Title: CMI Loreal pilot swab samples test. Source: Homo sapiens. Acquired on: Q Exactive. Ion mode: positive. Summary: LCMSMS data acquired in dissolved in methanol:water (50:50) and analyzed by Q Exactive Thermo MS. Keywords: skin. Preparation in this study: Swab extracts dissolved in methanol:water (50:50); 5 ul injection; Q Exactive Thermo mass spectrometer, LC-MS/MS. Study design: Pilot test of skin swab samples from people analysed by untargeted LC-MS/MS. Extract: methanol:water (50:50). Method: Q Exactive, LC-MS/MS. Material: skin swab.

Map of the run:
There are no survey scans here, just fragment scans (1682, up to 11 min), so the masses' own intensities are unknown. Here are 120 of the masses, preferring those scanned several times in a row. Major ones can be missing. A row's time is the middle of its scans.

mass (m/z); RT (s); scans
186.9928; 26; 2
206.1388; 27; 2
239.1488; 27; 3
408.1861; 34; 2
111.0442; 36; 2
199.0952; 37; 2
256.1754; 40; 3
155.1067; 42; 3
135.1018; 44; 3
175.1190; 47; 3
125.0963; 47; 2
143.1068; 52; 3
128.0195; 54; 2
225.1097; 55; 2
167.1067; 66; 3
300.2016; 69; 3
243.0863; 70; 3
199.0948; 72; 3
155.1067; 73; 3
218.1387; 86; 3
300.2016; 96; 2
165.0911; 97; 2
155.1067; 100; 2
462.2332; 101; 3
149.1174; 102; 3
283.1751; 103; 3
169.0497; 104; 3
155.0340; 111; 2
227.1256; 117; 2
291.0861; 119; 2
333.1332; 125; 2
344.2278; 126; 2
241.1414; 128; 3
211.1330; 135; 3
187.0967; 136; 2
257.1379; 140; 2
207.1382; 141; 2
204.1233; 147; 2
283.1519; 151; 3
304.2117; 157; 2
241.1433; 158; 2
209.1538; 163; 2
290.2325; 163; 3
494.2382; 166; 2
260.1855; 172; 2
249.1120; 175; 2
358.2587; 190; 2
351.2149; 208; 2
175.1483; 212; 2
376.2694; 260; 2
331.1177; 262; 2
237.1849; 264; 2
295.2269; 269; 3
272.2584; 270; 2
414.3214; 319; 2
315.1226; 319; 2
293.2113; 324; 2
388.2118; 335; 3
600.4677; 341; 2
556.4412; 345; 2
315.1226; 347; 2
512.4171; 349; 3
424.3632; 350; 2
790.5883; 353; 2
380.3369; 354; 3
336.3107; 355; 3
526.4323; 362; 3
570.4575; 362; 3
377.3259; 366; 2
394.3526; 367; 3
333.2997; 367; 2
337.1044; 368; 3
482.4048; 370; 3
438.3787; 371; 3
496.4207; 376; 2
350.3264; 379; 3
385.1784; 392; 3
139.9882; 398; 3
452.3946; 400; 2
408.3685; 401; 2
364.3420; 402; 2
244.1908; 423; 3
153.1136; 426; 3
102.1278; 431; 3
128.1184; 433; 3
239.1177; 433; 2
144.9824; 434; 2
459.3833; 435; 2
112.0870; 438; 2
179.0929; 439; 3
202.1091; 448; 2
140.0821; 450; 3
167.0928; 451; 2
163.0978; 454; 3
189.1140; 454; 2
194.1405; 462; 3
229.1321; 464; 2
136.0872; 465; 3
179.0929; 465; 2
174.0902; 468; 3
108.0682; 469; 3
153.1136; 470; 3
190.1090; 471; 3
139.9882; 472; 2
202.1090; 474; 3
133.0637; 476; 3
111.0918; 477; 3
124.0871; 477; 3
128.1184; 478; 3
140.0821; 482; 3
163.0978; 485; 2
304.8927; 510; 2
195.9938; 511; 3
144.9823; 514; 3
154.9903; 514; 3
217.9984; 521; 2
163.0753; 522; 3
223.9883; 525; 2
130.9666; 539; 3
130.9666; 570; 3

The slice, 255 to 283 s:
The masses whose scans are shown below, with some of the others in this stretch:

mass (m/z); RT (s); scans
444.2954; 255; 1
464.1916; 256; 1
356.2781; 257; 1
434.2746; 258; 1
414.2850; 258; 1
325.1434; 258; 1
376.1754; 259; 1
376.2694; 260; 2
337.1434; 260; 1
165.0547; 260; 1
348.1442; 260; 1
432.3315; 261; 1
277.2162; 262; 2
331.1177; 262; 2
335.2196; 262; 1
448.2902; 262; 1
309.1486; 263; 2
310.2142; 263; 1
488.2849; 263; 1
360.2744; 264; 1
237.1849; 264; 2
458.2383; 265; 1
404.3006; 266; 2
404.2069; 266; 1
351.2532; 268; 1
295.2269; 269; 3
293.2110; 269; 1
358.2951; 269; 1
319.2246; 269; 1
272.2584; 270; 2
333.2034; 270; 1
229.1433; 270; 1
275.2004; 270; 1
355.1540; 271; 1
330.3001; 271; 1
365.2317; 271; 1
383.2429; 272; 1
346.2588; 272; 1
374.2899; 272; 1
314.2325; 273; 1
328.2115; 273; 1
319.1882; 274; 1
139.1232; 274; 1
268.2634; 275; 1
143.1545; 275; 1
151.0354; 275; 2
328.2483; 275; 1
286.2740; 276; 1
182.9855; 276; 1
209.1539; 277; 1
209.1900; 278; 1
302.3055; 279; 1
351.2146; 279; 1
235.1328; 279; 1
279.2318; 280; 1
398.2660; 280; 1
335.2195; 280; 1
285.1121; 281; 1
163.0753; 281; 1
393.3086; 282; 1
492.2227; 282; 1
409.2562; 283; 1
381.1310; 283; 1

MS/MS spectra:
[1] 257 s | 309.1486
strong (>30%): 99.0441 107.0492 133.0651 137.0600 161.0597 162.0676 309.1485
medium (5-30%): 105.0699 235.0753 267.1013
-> Ion formula C20H21O3+; adduct and structure open.
Peak assignments:
- 99.0441 C5H7O2+
- 105.0699 C8H9+
- 107.0492 C7H7O+
- 133.0651 C9H9O+ (loss of C11H12O2)
- 137.0600 C8H9O2+ (loss of C12H12O)
- 161.0597 C10H9O2+ (loss of C10H12O)
- 162.0676 C10H10O2+•
- 235.0753 C16H11O2+ (loss of C4H10O)
- 267.1013 C17H15O3+ (loss of C3H6)
- 309.1485 C20H21O3+ precursor

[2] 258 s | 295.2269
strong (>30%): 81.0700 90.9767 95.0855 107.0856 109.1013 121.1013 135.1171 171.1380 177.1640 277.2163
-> Ion formula C18H31O3+; adduct and structure open.
Peak assignments:
- 81.0700 C6H9+
- 95.0855 C7H11+
- 107.0856 C8H11+ (loss of C10H20O3)
- 109.1013 C8H13+ (loss of C10H18O3)
- 121.1013 C9H13+ (loss of C9H18O3)
- 135.1171 C10H15+ (loss of C8H16O3)
- 171.1380 C10H19O2+ (loss of C8H12O)
- 177.1640 C13H21+ (loss of C5H10O3)
- 277.2163 C18H29O2+ (loss of H2O)

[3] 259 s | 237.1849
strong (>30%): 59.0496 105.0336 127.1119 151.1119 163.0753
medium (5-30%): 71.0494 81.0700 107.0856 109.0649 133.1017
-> Ion C15H25O2+, likely [M+H]+ of C15H24O2; structure open.
Peak assignments:
- 59.0496 C3H7O+ (loss of C12H18O)
- 71.0494 C4H7O+ (loss of C11H18O)
- 81.0700 C6H9+ (loss of C9H16O2)
- 105.0336 C7H5O+
- 107.0856 C8H11+ (loss of C7H14O2)
- 109.0649 C7H9O+ (loss of C8H16O)
- 127.1119 C8H15O+ (loss of C7H10O)
- 133.1017 C10H13+ (loss of C5H12O2)
- 151.1119 C10H15O+ (loss of C5H10O)

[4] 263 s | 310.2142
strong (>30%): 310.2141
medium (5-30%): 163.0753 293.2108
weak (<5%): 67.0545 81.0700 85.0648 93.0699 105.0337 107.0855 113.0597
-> Best ion formula, uncertain: C16H33KNO2+. This ion alone may not settle the call.
Peak assignments:
- 67.0545 C5H7+
- 81.0700 C6H9+
- 85.0648 C5H9O+
- 93.0699 C7H9+
- 107.0855 C8H11+
- 113.0597 C6H9O2+
- 310.2141 C16H33KNO2+ precursor

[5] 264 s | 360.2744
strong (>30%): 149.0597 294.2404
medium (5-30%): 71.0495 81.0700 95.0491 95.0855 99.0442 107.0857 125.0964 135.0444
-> Best ion formula, uncertain: C19H38NO5+. This ion alone may not settle the call.
Peak assignments:
- 71.0495 C4H7O+
- 81.0700 C6H9+
- 95.0491 C6H7O+
- 95.0855 C7H11+
- 99.0442 C5H7O2+
- 107.0857 C8H11+
- 125.0964 C8H13O+
- 135.0444 C8H7O2+
- 149.0597 C9H9O2+

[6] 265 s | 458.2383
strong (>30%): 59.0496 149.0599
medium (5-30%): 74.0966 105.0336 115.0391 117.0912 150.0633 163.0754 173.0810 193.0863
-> Ion C22H36NO9+, likely [M+NH4]+ of C22H32O9; structure open. Likely class: Benzene and substituted derivatives.
Peak assignments:
- 59.0496 C3H7O+
- 105.0336 C7H5O+
- 115.0391 C5H7O3+
- 117.0912 C6H13O2+
- 149.0599 C9H9O2+
- 163.0754 C10H11O2+
- 173.0810 C8H13O4+
- 193.0863 C11H13O3+

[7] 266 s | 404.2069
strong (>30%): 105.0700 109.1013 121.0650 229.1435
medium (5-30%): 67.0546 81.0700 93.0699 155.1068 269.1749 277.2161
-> Best ion formula, uncertain: C22H30NO6+.
Peak assignments:
- 67.0546 C5H7+
- 81.0700 C6H9+
- 93.0699 C7H9+
- 105.0700 C8H9+
- 109.1013 C8H13+
- 121.0650 C8H9O+
- 155.1068 C9H15O2+
- 229.1435 C12H21O4+ (loss of C10H9NO2)
- 269.1749 C15H25O4+ (loss of C7H5NO2)

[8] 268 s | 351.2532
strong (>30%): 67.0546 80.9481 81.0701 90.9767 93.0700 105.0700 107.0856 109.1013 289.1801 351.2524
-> Tentatively the lipid MG 18:3;O (C21H36O5, [M+H-H2O]+).
Peak assignments:
- 67.0546 C5H7+
- 81.0701 C6H9+
- 93.0700 C7H9+
- 105.0700 C8H9+
- 107.0856 C8H11+
- 109.1013 C8H13+
- 289.1801 C18H25O3+
- 351.2524 C21H35O4+ precursor

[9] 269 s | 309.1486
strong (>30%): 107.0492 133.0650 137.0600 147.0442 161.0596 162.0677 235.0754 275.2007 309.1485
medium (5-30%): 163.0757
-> Ion formula C20H21O3+; adduct and structure open.
Peak assignments:
- 107.0492 C7H7O+
- 133.0650 C9H9O+ (loss of C11H12O2)
- 137.0600 C8H9O2+ (loss of C12H12O)
- 147.0442 C9H7O2+ (loss of C11H14O)
- 161.0596 C10H9O2+ (loss of C10H12O)
- 162.0677 C10H10O2+•
- 163.0757 C10H11O2+ (loss of C10H10O)
- 235.0754 C16H11O2+ (loss of C4H10O)
- 309.1485 C20H21O3+ precursor

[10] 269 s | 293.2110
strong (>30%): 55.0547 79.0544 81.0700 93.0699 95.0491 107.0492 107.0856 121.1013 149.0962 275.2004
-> Ion formula C18H29O3+; adduct and structure open. Likely class: Fatty Acyls.
Peak assignments:
- 55.0547 C4H7+
- 79.0544 C6H7+
- 81.0700 C6H9+
- 93.0699 C7H9+
- 95.0491 C6H7O+ (loss of C12H22O2)
- 107.0492 C7H7O+ (loss of C11H22O2)
- 107.0856 C8H11+ (loss of C10H18O3)
- 121.1013 C9H13+ (loss of C9H16O3)
- 149.0962 C10H13O+ (loss of C8H16O2)
- 275.2004 C18H27O2+ (loss of H2O)

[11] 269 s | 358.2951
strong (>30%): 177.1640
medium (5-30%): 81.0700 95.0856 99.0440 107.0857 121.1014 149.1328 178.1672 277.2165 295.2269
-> Best ion formula, uncertain: C20H40NO4+.
Peak assignments:
- 81.0700 C6H9+
- 95.0856 C7H11+
- 99.0440 C5H7O2+
- 107.0857 C8H11+
- 121.1014 C9H13+
- 149.1328 C11H17+
- 177.1640 C13H21+
- 277.2165 C18H29O2+
- 295.2269 C18H31O3+

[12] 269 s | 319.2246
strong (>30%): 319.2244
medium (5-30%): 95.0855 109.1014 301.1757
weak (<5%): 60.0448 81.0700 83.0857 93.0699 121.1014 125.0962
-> Best ion formula, uncertain: C18H32NaO3+. This ion alone may not settle the call.
Peak assignments:
- 81.0700 C6H9+
- 83.0857 C6H11+
- 93.0699 C7H9+
- 95.0855 C7H11+
- 109.1014 C8H13+
- 121.1014 C9H13+ (loss of C9H19NaO3)
- 125.0962 C8H13O+ (loss of C10H19NaO2)
- 319.2244 C18H32NaO3+ precursor

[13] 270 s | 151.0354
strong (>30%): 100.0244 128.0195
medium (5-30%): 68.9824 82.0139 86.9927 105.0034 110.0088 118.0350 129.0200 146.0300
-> Reads as magnesium adduct ion (MgC5H7N2O2+).

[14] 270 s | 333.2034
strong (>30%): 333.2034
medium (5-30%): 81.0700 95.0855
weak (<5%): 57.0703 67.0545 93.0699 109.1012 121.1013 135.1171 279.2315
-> Ion C18H30NaO4+, likely [M+Na]+ of C18H30O4; structure open.
Peak assignments:
- 57.0703 C4H9+
- 67.0545 C5H7+
- 81.0700 C6H9+
- 93.0699 C7H9+
- 95.0855 C7H11+
- 109.1012 C8H13+
- 121.1013 C9H13+
- 135.1171 C10H15+ (loss of C8H15NaO4)
- 333.2034 C18H30NaO4+ precursor

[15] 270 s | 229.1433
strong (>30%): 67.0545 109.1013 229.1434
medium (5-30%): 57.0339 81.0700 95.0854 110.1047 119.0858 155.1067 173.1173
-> Ion C12H21O4+, likely [M+H]+ of C12H20O4; structure open.
Peak assignments:
- 57.0339 C3H5O+ (loss of C9H16O3)
- 67.0545 C5H7+ (loss of C7H14O4)
- 81.0700 C6H9+ (loss of C6H12O4)
- 95.0854 C7H11+ (loss of C5H10O4)
- 109.1013 C8H13+ (loss of C4H8O4)
- 119.0858 C9H11+
- 155.1067 C9H15O2+ (loss of C3H6O2)
- 173.1173 C9H17O3+ (loss of C3H4O)
- 229.1434 C12H21O4+ precursor

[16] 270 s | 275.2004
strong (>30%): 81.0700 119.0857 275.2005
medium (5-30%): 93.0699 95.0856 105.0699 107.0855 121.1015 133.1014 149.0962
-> Ion formula C18H27O2+; adduct and structure open. Likely class: Fatty Acyls.
Peak assignments:
- 81.0700 C6H9+ (loss of C12H18O2)
- 93.0699 C7H9+ (loss of C11H18O2)
- 95.0856 C7H11+ (loss of C11H16O2)
- 105.0699 C8H9+ (loss of C10H18O2)
- 107.0855 C8H11+ (loss of C10H16O2)
- 119.0857 C9H11+ (loss of C9H16O2)
- 121.1015 C9H13+ (loss of C9H14O2)
- 133.1014 C10H13+ (loss of C8H14O2)
- 149.0962 C10H13O+ (loss of C8H14O)
- 275.2005 C18H27O2+ precursor

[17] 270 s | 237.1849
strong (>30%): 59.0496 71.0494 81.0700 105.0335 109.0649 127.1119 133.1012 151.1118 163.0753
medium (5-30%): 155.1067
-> Ion formula C15H25O2+; adduct and structure open.
Peak assignments:
- 59.0496 C3H7O+ (loss of C12H18O)
- 71.0494 C4H7O+ (loss of C11H18O)
- 81.0700 C6H9+ (loss of C9H16O2)
- 105.0335 C7H5O+
- 109.0649 C7H9O+ (loss of C8H16O)
- 127.1119 C8H15O+ (loss of C7H10O)
- 133.1012 C10H13+ (loss of C5H12O2)
- 151.1118 C10H15O+ (loss of C5H10O)
- 155.1067 C9H15O2+ (loss of C6H10)

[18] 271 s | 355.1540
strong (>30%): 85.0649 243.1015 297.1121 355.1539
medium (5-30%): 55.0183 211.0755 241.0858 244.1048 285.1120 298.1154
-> Ion formula C21H23O5+; adduct and structure open.
Peak assignments:
- 55.0183 C3H3O+
- 85.0649 C5H9O+
- 211.0755 C14H11O2+ (loss of C7H12O3)
- 241.0858 C15H13O3+ (loss of C6H10O2)
- 243.1015 C15H15O3+ (loss of C6H8O2)
- 285.1120 C17H17O4+ (loss of C4H6O)
- 297.1121 C18H17O4+ (loss of C3H6O)
- 355.1539 C21H23O5+ precursor

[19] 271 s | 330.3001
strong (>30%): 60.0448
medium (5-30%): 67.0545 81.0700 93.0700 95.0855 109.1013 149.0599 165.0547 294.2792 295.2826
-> Ion formula C19H40NO3+; adduct and structure open.
Peak assignments:
- 60.0448 C2H6NO+
- 67.0545 C5H7+
- 81.0700 C6H9+
- 93.0700 C7H9+
- 95.0855 C7H11+
- 109.1013 C8H13+
- 294.2792 C19H36NO+ (loss of 2 H2O)

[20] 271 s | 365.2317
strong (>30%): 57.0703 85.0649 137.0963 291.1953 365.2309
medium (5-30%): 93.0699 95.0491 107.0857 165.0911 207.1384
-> Best ion formula, uncertain: C21H33O5+. This ion alone may not settle the call.
Peak assignments:
- 57.0703 C4H9+
- 85.0649 C5H9O+
- 93.0699 C7H9+
- 95.0491 C6H7O+
- 107.0857 C8H11+
- 137.0963 C9H13O+
- 165.0911 C10H13O2+
- 207.1384 C13H19O2+ (loss of C8H14O3)
- 291.1953 C18H27O3+ (loss of C3H6O2)
- 365.2309 C21H33O5+ precursor

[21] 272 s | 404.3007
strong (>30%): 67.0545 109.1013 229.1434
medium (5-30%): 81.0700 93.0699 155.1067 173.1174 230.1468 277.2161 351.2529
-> Ion C21H42NO6+, likely [M+NH4]+ of C21H38O6; structure open.
Peak assignments:
- 67.0545 C5H7+
- 81.0700 C6H9+
- 93.0699 C7H9+
- 109.1013 C8H13+
- 155.1067 C9H15O2+
- 173.1174 C9H17O3+
- 229.1434 C12H21O4+ (loss of C9H21NO2)
- 277.2161 C18H29O2+
- 351.2529 C21H35O4+ (loss of 2 H2O + NH3)

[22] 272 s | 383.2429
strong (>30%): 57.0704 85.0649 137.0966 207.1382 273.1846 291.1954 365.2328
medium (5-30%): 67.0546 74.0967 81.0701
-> Ion formula C21H35O6+; adduct and structure open.
Peak assignments:
- 57.0704 C4H9+
- 67.0546 C5H7+
- 81.0701 C6H9+
- 85.0649 C5H9O+
- 137.0966 C9H13O+
- 207.1382 C13H19O2+ (loss of C8H16O4)
- 273.1846 C18H25O2+
- 291.1954 C18H27O3+ (loss of C3H8O3)
- 365.2328 C21H33O5+ (loss of H2O)

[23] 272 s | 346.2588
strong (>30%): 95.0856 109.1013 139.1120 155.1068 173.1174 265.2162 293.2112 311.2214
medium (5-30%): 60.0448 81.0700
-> Ion formula C18H36NO5+; adduct and structure open.
Peak assignments:
- 81.0700 C6H9+
- 95.0856 C7H11+
- 109.1013 C8H13+
- 139.1120 C9H15O+
- 155.1068 C9H15O2+ (loss of C9H21NO3)
- 173.1174 C9H17O3+ (loss of C9H19NO2)
- 265.2162 C17H29O2+
- 293.2112 C18H29O3+ (loss of 2 H2O + NH3)
- 311.2214 C18H31O4+ (loss of H2O + NH3)

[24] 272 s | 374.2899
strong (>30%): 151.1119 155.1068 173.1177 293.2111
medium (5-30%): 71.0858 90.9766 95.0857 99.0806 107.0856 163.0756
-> Ion C20H40NO5+, likely [M+NH4]+ of C20H36O5; structure open.
Peak assignments:
- 71.0858 C5H11+
- 95.0857 C7H11+
- 99.0806 C6H11O+
- 107.0856 C8H11+
- 151.1119 C10H15O+
- 155.1068 C9H15O2+
- 163.0756 C10H11O2+
- 173.1177 C9H17O3+
- 293.2111 C18H29O3+
Chance of each structure for C20H36O5 [M+NH4]+:
- PGF1alpha (LMFA03010137), CCCCCC(O)C=CC1C(O)CC(O)C1CCCCCCC(=O)O 0.11
- methyl 9-hydroxy-10-methoxy-13-oxooctadec-11-enoate, CCCCCC(=O)C=CC(OC)C(O)CCCCCCCC(=O)OC 0.04
- not listed 0.85

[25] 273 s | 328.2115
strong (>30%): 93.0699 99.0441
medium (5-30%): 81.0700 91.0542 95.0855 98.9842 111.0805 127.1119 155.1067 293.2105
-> Ion C17H30NO5+, likely [M+NH4]+ of C17H26O5; structure open.
Peak assignments:
- 81.0700 C6H9+
- 91.0542 C7H7+
- 93.0699 C7H9+
- 95.0855 C7H11+
- 99.0441 C5H7O2+
- 111.0805 C7H11O+
- 127.1119 C8H15O+
- 155.1067 C9H15O2+ (loss of C8H15NO3)

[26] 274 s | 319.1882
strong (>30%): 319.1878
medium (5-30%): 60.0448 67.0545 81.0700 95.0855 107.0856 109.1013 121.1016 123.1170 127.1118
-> Ion C17H28NaO4+, likely [M+Na]+ of C17H28O4; structure open. This ion alone may not settle the call.
Peak assignments:
- 67.0545 C5H7+
- 81.0700 C6H9+
- 95.0855 C7H11+
- 107.0856 C8H11+
- 109.1013 C8H13+
- 121.1016 C9H13+ (loss of C8H15NaO4)
- 123.1170 C9H15+ (loss of C8H13NaO4)
- 127.1118 C8H15O+ (loss of C9H13NaO3)
- 319.1878 C17H28NaO4+ precursor

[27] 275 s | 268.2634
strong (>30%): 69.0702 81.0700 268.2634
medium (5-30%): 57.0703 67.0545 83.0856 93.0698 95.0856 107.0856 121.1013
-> Ion formula C17H34NO+; adduct and structure open.
Peak assignments:
- 57.0703 C4H9+
- 67.0545 C5H7+
- 69.0702 C5H9+ (loss of C12H25NO)
- 81.0700 C6H9+ (loss of C11H25NO)
- 83.0856 C6H11+ (loss of C11H23NO)
- 93.0698 C7H9+
- 95.0856 C7H11+ (loss of C10H23NO)
- 107.0856 C8H11+
- 121.1013 C9H13+
- 268.2634 C17H34NO+ precursor

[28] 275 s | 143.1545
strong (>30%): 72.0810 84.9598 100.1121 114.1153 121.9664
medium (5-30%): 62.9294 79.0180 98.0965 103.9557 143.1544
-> Ion C8H19N2+, likely [M+H]+ of C8H18N2; structure open.
Peak assignments:
- 72.0810 C4H10N+ (loss of C4H9N)
- 98.0965 C6H12N+ (loss of C2H7N)
- 100.1121 C6H14N+ (loss of C2H5N)
- 143.1544 C8H19N2+ precursor

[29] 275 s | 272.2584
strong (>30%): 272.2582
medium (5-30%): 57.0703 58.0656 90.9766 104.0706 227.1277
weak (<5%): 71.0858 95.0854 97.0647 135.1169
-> Ion formula C16H34NO2+; adduct and structure open.
Peak assignments:
- 57.0703 C4H9+
- 58.0656 C3H8N+
- 71.0858 C5H11+
- 95.0854 C7H11+
- 97.0647 C6H9O+
- 104.0706 C4H10NO2+ (loss of C12H24)
- 135.1169 C10H15+
- 272.2582 C16H34NO2+ precursor
Chance of each structure for C16H33NO2 [M+H]+:
- 2-(Dodecyldimethylammonio)acetate, CCCCCCCCCCCC[N+](C)(C)CC(=O)[O-] 0.08
- not listed 0.92

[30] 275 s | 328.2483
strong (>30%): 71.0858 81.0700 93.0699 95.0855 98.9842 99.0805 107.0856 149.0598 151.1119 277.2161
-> Ion formula C18H34NO4+; adduct and structure open.
Peak assignments:
- 71.0858 C5H11+
- 81.0700 C6H9+
- 93.0699 C7H9+
- 95.0855 C7H11+
- 99.0805 C6H11O+
- 107.0856 C8H11+
- 149.0598 C9H9O2+
- 151.1119 C10H15O+ (loss of C8H19NO3)

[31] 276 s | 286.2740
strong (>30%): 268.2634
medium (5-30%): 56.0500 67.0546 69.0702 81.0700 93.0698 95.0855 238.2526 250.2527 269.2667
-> Ion C17H36NO2+, likely [M+H]+ of C17H35NO2; structure open. Likely class: Organooxygen compounds.
Peak assignments:
- 56.0500 C3H6N+
- 67.0546 C5H7+
- 69.0702 C5H9+
- 81.0700 C6H9+
- 93.0698 C7H9+
- 95.0855 C7H11+
- 238.2526 C16H32N+ (loss of CH4O2)
- 250.2527 C17H32N+ (loss of 2 H2O)
- 268.2634 C17H34NO+ (loss of H2O)

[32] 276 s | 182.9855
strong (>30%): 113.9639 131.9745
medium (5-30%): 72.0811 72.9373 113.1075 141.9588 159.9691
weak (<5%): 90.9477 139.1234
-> Likely inorganic or metal-containing ion.

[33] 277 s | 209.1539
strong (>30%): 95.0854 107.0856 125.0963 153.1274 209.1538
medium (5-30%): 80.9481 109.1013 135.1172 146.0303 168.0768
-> Ion formula C13H21O2+; adduct and structure open.
Peak assignments:
- 95.0854 C7H11+ (loss of C6H10O2)
- 107.0856 C8H11+ (loss of C5H10O2)
- 109.1013 C8H13+ (loss of C5H8O2)
- 125.0963 C8H13O+ (loss of C5H8O)
- 135.1172 C10H15+ (loss of C3H6O2)
- 153.1274 C10H17O+ (loss of C3H4O)
- 209.1538 C13H21O2+ precursor
Chance of each structure for C13H20O2 [M+H]+:
- CC(=O)C=CC12OC1(C)CCCC2(C)C 0.20
- Carvyl propionate, C=C(C)C1CC=C(C)C(OC(=O)CC)C1 0.04
- not listed 0.76

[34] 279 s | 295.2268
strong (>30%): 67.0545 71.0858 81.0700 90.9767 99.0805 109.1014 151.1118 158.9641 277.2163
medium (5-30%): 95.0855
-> Ion C18H31O3+, likely [M+H]+ of C18H30O3; structure open.
Peak assignments:
- 67.0545 C5H7+
- 71.0858 C5H11+
- 81.0700 C6H9+
- 95.0855 C7H11+
- 99.0805 C6H11O+ (loss of C12H20O2)
- 109.1014 C8H13+ (loss of C10H18O3)
- 151.1118 C10H15O+ (loss of C8H16O2)
- 277.2163 C18H29O2+ (loss of H2O)

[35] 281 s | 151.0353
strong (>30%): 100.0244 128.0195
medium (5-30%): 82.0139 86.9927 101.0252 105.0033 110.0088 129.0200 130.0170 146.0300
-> Reads as magnesium adduct ion (MgC5H7N2O2+).

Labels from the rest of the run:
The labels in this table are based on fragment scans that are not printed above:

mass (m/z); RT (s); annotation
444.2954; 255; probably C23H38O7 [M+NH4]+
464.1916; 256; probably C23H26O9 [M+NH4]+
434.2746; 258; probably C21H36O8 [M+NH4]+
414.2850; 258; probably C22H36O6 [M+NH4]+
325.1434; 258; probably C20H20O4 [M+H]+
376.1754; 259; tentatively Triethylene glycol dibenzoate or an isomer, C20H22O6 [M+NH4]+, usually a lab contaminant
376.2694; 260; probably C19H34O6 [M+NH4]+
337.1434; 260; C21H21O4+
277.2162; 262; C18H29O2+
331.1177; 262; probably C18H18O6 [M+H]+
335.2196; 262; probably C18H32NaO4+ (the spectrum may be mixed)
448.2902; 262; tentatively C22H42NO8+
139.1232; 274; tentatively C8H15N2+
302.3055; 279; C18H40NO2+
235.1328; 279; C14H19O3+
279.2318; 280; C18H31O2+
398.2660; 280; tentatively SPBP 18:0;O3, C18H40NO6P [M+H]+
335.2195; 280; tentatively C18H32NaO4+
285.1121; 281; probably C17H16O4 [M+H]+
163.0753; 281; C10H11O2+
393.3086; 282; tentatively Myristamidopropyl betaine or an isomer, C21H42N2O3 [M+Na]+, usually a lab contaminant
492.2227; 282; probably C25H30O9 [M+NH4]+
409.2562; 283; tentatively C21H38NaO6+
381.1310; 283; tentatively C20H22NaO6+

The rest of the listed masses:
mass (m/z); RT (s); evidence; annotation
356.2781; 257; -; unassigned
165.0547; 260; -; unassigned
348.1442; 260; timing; probably [M+NH4]+ of the molecule that gives 331.1177 (C18H18O6)
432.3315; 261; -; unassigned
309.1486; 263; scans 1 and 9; C20H21O3+
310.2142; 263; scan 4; tentatively C16H33KNO2+
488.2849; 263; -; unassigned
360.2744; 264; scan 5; tentatively C19H38NO5+
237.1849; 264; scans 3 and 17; probably C15H24O2 [M+H]+
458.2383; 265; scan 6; probably C22H32O9 [M+NH4]+
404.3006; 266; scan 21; probably C21H38O6 [M+NH4]+
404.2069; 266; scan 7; tentatively C22H30NO6+
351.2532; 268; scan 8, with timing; tentatively MG 18:3;O, C21H36O5 [M+H-H2O]+, though it may just be [M+H-2H2O]+ of the molecule that gives 404.3006 (C21H38O6)
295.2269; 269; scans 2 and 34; probably C18H30O3 [M+H]+
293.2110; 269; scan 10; C18H29O3+
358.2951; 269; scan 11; tentatively C20H40NO4+
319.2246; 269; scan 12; tentatively C18H32NaO3+
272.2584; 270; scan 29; C16H34NO2+
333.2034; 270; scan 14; probably C18H30O4 [M+Na]+
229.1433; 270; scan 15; probably C12H20O4 [M+H]+
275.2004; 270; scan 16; C18H27O2+
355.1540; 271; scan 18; C21H23O5+
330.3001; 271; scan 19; C19H40NO3+
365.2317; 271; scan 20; tentatively C21H33O5+
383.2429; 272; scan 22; C21H35O6+
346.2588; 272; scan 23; C18H36NO5+
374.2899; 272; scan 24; probably C20H36O5 [M+NH4]+
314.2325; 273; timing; probably [M+NH4]+ of the molecule that gives 319.1882 (C17H28O4)
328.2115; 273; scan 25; probably C17H26O5 [M+NH4]+
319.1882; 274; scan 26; probably C17H28O4 [M+Na]+
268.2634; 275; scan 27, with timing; probably [M+H-H2O]+ of the molecule that gives 286.2740 (C17H35NO2)
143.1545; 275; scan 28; probably C8H18N2 [M+H]+
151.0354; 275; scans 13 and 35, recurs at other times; probably a magnesium adduct ion (perhaps background, or a peak's tail)
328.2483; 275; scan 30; C18H34NO4+
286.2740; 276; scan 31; probably C17H35NO2 [M+H]+
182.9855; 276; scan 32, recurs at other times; probably an inorganic or metal-containing ion (perhaps background, or a peak's tail)
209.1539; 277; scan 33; C13H21O2+
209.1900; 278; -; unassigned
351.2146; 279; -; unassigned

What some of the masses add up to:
- At 262 s, 2 masses probably come from one molecule, C18H18O6: 331.1177 [M+H]+ and 348.1442 [M+NH4]+.
- At 274 s, 2 masses probably come from one molecule, C17H28O4: 319.1882 [M+Na]+ and 314.2325 [M+NH4]+.
- At 276 s, 2 masses probably come from one molecule, C17H35NO2: 286.2740 [M+H]+ and 268.2634 [M+H-H2O]+.